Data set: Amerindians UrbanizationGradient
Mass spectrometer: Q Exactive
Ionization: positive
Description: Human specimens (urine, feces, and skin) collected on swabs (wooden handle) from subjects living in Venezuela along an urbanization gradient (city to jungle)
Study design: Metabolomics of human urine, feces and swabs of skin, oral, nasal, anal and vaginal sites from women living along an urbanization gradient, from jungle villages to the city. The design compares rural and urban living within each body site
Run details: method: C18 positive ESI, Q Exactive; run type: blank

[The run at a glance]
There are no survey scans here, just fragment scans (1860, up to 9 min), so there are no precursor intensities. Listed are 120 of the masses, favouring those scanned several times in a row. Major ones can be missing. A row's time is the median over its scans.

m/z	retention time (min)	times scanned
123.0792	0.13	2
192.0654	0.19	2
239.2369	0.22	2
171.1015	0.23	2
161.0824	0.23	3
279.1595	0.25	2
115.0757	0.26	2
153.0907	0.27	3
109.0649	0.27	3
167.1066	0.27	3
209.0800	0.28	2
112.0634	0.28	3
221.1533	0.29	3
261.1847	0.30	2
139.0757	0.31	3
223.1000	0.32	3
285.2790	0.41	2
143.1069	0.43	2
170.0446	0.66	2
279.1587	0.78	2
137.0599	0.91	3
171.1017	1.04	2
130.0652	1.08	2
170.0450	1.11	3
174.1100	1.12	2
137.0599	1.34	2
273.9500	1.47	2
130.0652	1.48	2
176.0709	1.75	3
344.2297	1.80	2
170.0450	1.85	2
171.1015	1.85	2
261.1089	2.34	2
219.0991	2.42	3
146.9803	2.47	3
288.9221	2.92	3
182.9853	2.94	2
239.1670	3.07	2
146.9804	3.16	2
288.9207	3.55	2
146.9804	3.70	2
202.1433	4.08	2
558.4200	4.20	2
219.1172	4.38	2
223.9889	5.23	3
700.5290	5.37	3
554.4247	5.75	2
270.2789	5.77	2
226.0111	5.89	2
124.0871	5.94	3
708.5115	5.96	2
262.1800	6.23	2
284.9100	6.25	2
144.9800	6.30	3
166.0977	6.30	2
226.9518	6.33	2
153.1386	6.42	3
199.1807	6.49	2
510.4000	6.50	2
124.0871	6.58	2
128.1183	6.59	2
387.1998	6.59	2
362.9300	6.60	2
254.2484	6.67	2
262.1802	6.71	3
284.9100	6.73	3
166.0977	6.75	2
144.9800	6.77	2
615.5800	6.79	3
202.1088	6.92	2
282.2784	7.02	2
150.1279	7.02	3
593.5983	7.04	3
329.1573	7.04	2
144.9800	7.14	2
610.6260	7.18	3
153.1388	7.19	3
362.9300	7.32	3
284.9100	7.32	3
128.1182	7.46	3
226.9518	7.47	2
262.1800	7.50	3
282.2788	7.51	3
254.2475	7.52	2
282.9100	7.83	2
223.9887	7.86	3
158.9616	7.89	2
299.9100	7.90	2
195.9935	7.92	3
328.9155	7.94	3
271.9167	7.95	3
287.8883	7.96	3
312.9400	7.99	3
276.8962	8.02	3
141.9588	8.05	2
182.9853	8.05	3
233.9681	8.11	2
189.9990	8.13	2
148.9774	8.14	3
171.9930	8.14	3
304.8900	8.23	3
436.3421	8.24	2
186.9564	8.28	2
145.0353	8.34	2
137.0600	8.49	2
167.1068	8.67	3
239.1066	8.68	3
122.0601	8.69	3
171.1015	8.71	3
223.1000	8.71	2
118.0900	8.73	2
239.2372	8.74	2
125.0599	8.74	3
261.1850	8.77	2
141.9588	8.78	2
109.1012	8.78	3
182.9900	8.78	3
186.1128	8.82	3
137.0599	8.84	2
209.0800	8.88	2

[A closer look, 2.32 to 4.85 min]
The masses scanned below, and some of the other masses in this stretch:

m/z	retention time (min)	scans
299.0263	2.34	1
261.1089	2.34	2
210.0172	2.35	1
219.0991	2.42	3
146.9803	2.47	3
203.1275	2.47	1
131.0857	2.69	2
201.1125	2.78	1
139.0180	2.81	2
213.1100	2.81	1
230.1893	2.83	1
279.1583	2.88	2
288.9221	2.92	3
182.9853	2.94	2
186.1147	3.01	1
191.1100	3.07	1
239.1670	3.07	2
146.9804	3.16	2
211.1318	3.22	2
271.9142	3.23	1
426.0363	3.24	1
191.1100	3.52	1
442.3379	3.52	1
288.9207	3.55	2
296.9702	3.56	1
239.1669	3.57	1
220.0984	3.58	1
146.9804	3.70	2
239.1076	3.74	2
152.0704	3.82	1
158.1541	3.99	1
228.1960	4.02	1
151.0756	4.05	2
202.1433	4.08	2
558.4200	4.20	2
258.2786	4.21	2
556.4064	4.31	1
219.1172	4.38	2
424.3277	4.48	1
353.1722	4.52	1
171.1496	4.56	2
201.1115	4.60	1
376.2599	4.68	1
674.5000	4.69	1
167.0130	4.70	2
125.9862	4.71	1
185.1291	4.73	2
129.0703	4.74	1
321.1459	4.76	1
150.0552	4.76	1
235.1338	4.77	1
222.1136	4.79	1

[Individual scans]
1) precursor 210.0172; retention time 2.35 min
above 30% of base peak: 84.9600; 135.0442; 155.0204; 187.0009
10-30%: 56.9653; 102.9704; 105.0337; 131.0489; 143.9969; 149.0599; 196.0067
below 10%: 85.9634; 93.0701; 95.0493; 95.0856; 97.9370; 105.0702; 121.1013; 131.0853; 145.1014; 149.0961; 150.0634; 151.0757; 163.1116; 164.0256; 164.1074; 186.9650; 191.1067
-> No confident formula. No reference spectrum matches.

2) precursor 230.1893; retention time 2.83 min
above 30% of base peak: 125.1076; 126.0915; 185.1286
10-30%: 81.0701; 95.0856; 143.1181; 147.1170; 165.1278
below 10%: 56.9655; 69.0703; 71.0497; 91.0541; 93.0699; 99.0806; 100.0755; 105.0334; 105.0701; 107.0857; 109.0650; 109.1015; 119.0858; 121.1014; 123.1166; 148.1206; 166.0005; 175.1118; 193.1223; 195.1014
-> Fragments with one fitting formula: 147.1170 C11H15+, 123.1166 C9H15+, 107.0857 C8H11+, 105.0701 C8H9+, 95.0856 C7H11+, 81.0701 C6H9+. No confident formula. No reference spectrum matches.

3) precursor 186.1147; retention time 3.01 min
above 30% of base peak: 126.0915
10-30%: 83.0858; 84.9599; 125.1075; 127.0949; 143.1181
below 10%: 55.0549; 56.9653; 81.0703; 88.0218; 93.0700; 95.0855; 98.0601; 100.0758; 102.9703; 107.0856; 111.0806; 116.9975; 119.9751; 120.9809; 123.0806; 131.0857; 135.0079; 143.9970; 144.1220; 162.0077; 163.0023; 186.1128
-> C9H16NO3+; most likely C9H15NO3 as [M+H]+. No structure assigned. Estimated probability 0.88.
Annotated peaks:
  m/z 186.1128 C9H16NO3+ precursor
  m/z 126.0915 C7H12NO+ (C2H4O2 lost)
  m/z 100.0758 C5H10NO+ (C4H6O2 lost)
  m/z 98.0601 C5H8NO+ (C4H8O2 lost)
  m/z 83.0858 C6H11+

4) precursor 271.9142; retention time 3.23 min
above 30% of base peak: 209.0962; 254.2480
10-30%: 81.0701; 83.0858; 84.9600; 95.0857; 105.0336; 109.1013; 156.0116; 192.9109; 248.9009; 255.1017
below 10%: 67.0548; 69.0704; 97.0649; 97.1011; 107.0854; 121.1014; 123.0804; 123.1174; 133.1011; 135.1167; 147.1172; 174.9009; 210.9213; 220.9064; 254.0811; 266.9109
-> Fragments with one fitting formula: 69.0704 C5H9+, 67.0548 C5H7+. No confident formula. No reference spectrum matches.

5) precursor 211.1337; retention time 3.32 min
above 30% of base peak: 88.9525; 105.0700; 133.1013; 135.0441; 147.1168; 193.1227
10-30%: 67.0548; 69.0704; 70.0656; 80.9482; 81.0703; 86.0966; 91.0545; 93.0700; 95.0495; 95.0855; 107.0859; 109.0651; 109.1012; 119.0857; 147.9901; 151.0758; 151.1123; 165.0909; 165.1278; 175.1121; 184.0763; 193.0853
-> Precursor loses H2O to 193.1227, 2 H2O to 175.1121, C2H4O2 to 151.1123, CH2O2 + H2O to 147.1168. Fragments with one fitting formula: 165.1278 C11H17O+, 151.1123 C10H15O+, 147.1168 C11H15+, 133.1013 C10H13+, 119.0857 C9H11+, 109.1012 C8H13+, 109.0651 C7H9O+, 107.0859 C8H11+, 105.0700 C8H9+, 95.0855 C7H11+, 95.0495 C6H7O+, 93.0700 C7H9+, 91.0545 C7H7+, 86.0966 C5H12N+, 81.0703 C6H9+, 69.0704 C5H9+, 67.0548 C5H7+. No confident formula. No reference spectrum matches.

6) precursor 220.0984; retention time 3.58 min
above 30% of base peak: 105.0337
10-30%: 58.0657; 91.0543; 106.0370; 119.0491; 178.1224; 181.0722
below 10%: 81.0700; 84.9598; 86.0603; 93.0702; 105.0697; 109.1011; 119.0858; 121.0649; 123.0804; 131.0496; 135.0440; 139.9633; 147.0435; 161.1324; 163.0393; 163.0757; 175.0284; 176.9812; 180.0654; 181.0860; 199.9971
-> Fragments with one fitting formula: 119.0858 C9H11+, 91.0543 C7H7+, 58.0657 C3H8N+. No confident formula. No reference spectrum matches.

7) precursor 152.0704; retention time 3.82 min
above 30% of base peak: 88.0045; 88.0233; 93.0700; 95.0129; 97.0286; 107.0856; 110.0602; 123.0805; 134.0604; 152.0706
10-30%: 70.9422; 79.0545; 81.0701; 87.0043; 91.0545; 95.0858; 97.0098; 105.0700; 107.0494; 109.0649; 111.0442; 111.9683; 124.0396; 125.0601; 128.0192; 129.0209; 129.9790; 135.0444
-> Ion formula C8H10NO2+; adduct and structure open. Estimated probability 0.99.
Ranked candidates for C8H9NO2 [M+H]+:
  1,2,3,6-Tetrahydrophthalimide, O=C1NC(=O)C2CC=CCC12 0.16
  Acetaminophen, CC(=O)Nc1ccc(O)cc1 0.04
  3-azabicyclo[3.2.2]non-6-ene-2,4-dione, O=C1NC(=O)C2C=CC1CC2 0.04
  other 0.76
Annotated peaks:
  m/z 152.0706 C8H10NO2+ precursor
  m/z 135.0444 C8H7O2+ (NH3 lost)
  m/z 134.0604 C8H8NO+ (H2O lost)
  m/z 125.0601 C7H9O2+ (HCN lost)
  m/z 124.0396 C6H6NO2+ (C2H4 lost)
  m/z 111.0442 C6H7O2+ (C2H3N lost)
  m/z 110.0602 C6H8NO+ (C2H2O lost)
  m/z 109.0649 C7H9O+ (HNCO lost)
  m/z 107.0494 C7H7O+ (CH3NO lost)
  m/z 97.0286 C5H5O2+ (C3H5N lost)
  m/z 95.0129 C5H3O2+ (C3H7N lost)
  m/z 93.0700 C7H9+ (CHNO2 lost)
  m/z 91.0545 C7H7+ (CH3NO2 lost)
  m/z 81.0701 C6H9+ (C2HNO2 lost)
  m/z 79.0545 C6H7+ (C2H3NO2 lost)

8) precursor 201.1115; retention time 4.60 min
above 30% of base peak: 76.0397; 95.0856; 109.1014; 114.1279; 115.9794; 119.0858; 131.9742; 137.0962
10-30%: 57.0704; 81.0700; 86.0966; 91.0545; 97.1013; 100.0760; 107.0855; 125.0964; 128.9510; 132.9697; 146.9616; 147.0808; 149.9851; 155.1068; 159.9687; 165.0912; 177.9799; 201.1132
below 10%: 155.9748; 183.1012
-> Precursor loses 2 H2O to 165.0912, CH2O2 to 155.1068, 3 H2O to 147.0808, CH2O2 + H2O to 137.0962. Fragments with one fitting formula: 155.1068 C9H15O2+, 137.0962 C9H13O+, 125.0964 C8H13O+, 109.1014 C8H13+, 107.0855 C8H11+, 97.1013 C7H13+, 95.0856 C7H11+, 81.0700 C6H9+, 57.0704 C4H9+. No confident formula. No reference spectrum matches.

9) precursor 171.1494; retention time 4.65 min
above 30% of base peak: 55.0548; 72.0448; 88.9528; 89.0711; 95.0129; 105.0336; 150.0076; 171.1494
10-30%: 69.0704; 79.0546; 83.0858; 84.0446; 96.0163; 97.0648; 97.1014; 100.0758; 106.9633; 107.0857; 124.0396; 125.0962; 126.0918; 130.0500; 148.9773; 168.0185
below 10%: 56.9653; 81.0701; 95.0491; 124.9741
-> C9H19N2O+; most likely C9H18N2O as [M+H]+. No structure assigned. Estimated probability 0.74.
Annotated peaks:
  m/z 171.1494 C9H19N2O+ precursor
  m/z 126.0918 C7H12NO+ (C2H7N lost)
  m/z 125.0962 C8H13O+ (CH6N2 lost)
  m/z 107.0857 C8H11+
  m/z 100.0758 C5H10NO+ (C4H9N lost)
  m/z 97.1014 C7H13+ (C2H6N2O lost)
  m/z 97.0648 C6H9O+ (C3H10N2 lost)
  m/z 89.0711 C3H9N2O+ (C6H10 lost)
  m/z 84.0446 C4H6NO+ (C5H13N lost)
  m/z 83.0858 C6H11+ (C3H8N2O lost)
  m/z 81.0701 C6H9+ (C3H10N2O lost)
  m/z 79.0546 C6H7+
  m/z 72.0448 C3H6NO+ (C6H13N lost)
  m/z 69.0704 C5H9+
  m/z 55.0548 C4H7+

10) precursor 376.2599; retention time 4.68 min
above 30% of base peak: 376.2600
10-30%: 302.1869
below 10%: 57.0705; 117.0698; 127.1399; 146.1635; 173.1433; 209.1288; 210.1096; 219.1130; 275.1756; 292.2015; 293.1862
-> [M+H]+ of C21H33N3O3, probably CC(C)(C)C(=O)Nc1cc(NC(=O)C(C)(C)C)cc(NC(=O)C(C)(C)C)c1. Estimated probability 0.72. Class: Benzene and substituted derivatives.
Ranked candidates for C21H33N3O3 [M+H]+:
  CC(C)(C)C(=O)Nc1cc(NC(=O)C(C)(C)C)cc(NC(=O)C(C)(C)C)c1 0.72
  other 0.28
Annotated peaks:
  m/z 376.2600 C21H34N3O3+ precursor
  m/z 302.1869 C17H24N3O2+ (C4H10O lost)
  m/z 293.1862 C16H25N2O3+ (C5H9N lost)
  m/z 292.2015 C16H26N3O2+ from *Nc1cc(NC(=O)C(C)(C)C)cc(NC(=O)C(C)(C)C)c1
  m/z 275.1756 C16H23N2O2+ from *c1cc(NC(=O)C(C)(C)C)cc(NC(=O)C(C)(C)C)c1
  m/z 219.1130 C12H15N2O2+
  m/z 209.1288 C11H17N2O2+
  m/z 117.0698 C9H9+
  m/z 57.0705 C4H9+ from *C(C)(C)C

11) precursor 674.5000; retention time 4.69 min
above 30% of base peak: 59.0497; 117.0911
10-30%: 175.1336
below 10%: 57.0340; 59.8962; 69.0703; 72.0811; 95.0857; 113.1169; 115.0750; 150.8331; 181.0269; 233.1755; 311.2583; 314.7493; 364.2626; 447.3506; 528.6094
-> Formula candidates: C40H68NO7+ 0.87. The first would be C40H67NO7 as [M+H]+. If C40H68NO7+: assigned ions: 311.2583 C19H35O3+, 175.1336 C9H19O3+, 117.0911 C6H13O2+, 59.0497 C3H7O+, 57.0340 C3H5O+. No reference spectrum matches.

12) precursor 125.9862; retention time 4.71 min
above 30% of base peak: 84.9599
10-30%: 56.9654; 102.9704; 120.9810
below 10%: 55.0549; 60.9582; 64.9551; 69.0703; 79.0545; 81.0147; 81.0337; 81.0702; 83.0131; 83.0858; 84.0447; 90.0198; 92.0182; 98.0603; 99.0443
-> Reads as calcium adduct ion (CaC3H4NO2+). Estimated probability 0.65.

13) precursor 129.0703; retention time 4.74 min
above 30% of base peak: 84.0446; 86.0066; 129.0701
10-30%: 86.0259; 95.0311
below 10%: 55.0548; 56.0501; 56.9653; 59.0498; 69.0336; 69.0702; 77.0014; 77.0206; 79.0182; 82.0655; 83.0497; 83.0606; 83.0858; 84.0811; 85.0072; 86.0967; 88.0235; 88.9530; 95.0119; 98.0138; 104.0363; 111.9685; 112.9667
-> Tentative composition C10H9+. Much of the strong signal is not assigned to this ion.

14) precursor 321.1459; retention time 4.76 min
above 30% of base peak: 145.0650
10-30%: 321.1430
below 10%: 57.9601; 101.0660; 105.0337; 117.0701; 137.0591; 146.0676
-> No confident formula. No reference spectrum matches.

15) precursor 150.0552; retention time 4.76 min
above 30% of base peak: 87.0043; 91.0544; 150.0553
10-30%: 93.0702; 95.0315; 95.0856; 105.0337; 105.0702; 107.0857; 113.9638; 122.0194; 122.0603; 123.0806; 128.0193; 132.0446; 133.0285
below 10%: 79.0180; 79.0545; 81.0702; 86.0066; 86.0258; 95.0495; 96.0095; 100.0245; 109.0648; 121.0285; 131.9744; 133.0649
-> Ion formula C8H8NO2+; adduct and structure open.

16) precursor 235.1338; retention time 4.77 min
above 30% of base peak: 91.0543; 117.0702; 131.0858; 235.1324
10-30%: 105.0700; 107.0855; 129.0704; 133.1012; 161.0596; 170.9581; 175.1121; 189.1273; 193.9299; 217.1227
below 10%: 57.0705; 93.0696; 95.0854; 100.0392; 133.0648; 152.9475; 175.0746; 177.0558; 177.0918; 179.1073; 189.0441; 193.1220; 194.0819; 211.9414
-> C14H19O3+; most likely C14H18O3 as [M+H]+. No structure assigned. Estimated probability 0.78.
Annotated peaks:
  m/z 235.1324 C14H19O3+ precursor
  m/z 217.1227 C14H17O2+ (H2O lost)
  m/z 193.1220 C12H17O2+ (C2H2O lost)
  m/z 189.1273 C13H17O+ (CH2O2 lost)
  m/z 179.1073 C11H15O2+ (C3H4O lost)
  m/z 177.0918 C11H13O2+ (C3H6O lost)
  m/z 177.0558 C10H9O3+ (C4H10 lost)
  m/z 175.1121 C12H15O+ (C2H4O2 lost)
  m/z 161.0596 C10H9O2+ (C4H10O lost)
  m/z 133.1012 C10H13+
  m/z 133.0648 C9H9O+
  m/z 131.0858 C10H11+
  m/z 129.0704 C10H9+
  m/z 117.0702 C9H9+
  m/z 107.0855 C8H11+
  m/z 105.0700 C8H9+
  m/z 95.0854 C7H11+
  m/z 93.0696 C7H9+
  m/z 91.0543 C7H7+
  m/z 57.0705 C4H9+

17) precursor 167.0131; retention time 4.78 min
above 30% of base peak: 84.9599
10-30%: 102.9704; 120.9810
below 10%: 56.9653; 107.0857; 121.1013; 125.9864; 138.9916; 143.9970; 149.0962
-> Reads as inorganic or metal-containing ion. Estimated probability 0.80.

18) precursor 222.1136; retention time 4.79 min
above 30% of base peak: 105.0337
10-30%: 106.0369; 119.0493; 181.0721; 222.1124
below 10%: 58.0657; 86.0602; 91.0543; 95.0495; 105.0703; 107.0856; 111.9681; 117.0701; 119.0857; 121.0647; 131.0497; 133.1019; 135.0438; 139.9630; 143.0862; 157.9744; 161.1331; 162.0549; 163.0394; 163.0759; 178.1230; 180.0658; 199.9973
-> Tentative composition C12H16NO3+. This scan alone may not settle the call. Estimated probability 0.52.
Annotated peaks:
  m/z 222.1124 C12H16NO3+ precursor
  m/z 180.0658 C9H10NO3+ (C3H6 lost)
  m/z 178.1230 C11H16NO+ (CO2 lost)
  m/z 163.0759 C10H11O2+ (C2H5NO lost)
  m/z 119.0493 C8H7O+
  m/z 105.0337 C7H5O+
  m/z 91.0543 C7H7+
  m/z 58.0657 C3H8N+

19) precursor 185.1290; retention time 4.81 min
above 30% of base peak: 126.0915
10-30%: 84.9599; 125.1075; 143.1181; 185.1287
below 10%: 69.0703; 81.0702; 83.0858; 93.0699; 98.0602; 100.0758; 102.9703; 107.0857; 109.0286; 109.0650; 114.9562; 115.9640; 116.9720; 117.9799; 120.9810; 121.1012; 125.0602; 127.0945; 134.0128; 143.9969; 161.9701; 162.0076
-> Tentatively N-[3-(2-oxopyrrolidin-1-yl)propyl]acetamide, CC(=O)NCCCN1CCCC1=O (C9H16N2O2, [M+H]+). Estimated probability 0.50.
Ranked candidates for C9H16N2O2 [M+H]+:
  N-[3-(2-oxopyrrolidin-1-yl)propyl]acetamide, CC(=O)NCCCN1CCCC1=O 0.50
  other 0.50
Annotated peaks:
  m/z 185.1287 C9H17N2O2+ precursor
  m/z 143.1181 C7H15N2O+ (C2H2O lost)
  m/z 126.0915 C7H12NO+ (C2H5NO lost)
  m/z 125.1075 C7H13N2+ (C2H4O2 lost)
  m/z 100.0758 C5H10NO+ (C4H7NO lost)
  m/z 98.0602 C5H8NO+ (C4H9NO lost)
  m/z 83.0858 C6H11+

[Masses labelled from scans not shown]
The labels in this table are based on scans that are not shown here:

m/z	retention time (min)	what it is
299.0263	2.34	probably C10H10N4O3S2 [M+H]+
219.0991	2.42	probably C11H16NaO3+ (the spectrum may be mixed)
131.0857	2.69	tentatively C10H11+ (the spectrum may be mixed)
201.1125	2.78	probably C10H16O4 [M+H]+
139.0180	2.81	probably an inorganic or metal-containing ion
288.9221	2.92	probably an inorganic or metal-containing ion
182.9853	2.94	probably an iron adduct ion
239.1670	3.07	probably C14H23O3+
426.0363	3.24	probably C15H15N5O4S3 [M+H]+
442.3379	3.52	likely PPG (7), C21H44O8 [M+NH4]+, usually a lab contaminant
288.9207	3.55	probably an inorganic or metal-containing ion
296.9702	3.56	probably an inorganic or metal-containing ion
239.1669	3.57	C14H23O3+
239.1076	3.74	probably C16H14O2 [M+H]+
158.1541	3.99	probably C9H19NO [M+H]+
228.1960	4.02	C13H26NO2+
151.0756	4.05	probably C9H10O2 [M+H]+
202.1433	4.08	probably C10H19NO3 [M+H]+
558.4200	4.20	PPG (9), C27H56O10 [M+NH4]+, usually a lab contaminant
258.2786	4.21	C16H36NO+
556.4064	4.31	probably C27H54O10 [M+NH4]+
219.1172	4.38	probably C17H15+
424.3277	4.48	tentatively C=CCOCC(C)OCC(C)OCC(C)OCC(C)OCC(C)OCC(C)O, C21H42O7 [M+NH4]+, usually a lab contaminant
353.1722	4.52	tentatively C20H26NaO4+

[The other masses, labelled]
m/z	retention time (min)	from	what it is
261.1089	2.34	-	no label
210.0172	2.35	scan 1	no label
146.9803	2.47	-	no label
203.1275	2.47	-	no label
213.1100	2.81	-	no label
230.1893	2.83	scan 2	no label
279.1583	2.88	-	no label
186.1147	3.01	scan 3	probably C9H15NO3 [M+H]+
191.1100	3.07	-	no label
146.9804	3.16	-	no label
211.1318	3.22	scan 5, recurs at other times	no label (perhaps background, or a peak's tail)
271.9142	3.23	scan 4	no label
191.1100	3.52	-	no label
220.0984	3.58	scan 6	no label
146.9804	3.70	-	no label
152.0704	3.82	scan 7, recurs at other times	C8H10NO2+ (perhaps background, or a peak's tail)
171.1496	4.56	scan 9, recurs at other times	probably C9H18N2O [M+H]+ (perhaps background, or a peak's tail)
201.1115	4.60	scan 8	no label
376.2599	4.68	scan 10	likely CC(C)(C)C(=O)Nc1cc(NC(=O)C(C)(C)C)cc(NC(=O)C(C)(C)C)c1, C21H33N3O3 [M+H]+, usually a lab contaminant
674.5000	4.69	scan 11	no label
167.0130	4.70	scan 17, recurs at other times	probably an inorganic or metal-containing ion (perhaps background, or a peak's tail)
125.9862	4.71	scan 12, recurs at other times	probably a calcium adduct ion (perhaps background, or a peak's tail)
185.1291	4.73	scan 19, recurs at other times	tentatively N-[3-(2-oxopyrrolidin-1-yl)propyl]acetamide, C9H16N2O2 [M+H]+ (perhaps background, or a peak's tail)
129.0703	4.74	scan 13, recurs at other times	tentatively C10H9+ (the spectrum may be mixed) (perhaps background, or a peak's tail)
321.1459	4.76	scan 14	no label
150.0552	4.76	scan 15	probably C8H8NO2+
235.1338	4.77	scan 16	probably C14H18O3 [M+H]+
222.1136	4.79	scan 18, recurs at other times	tentatively C12H16NO3+ (perhaps background, or a peak's tail)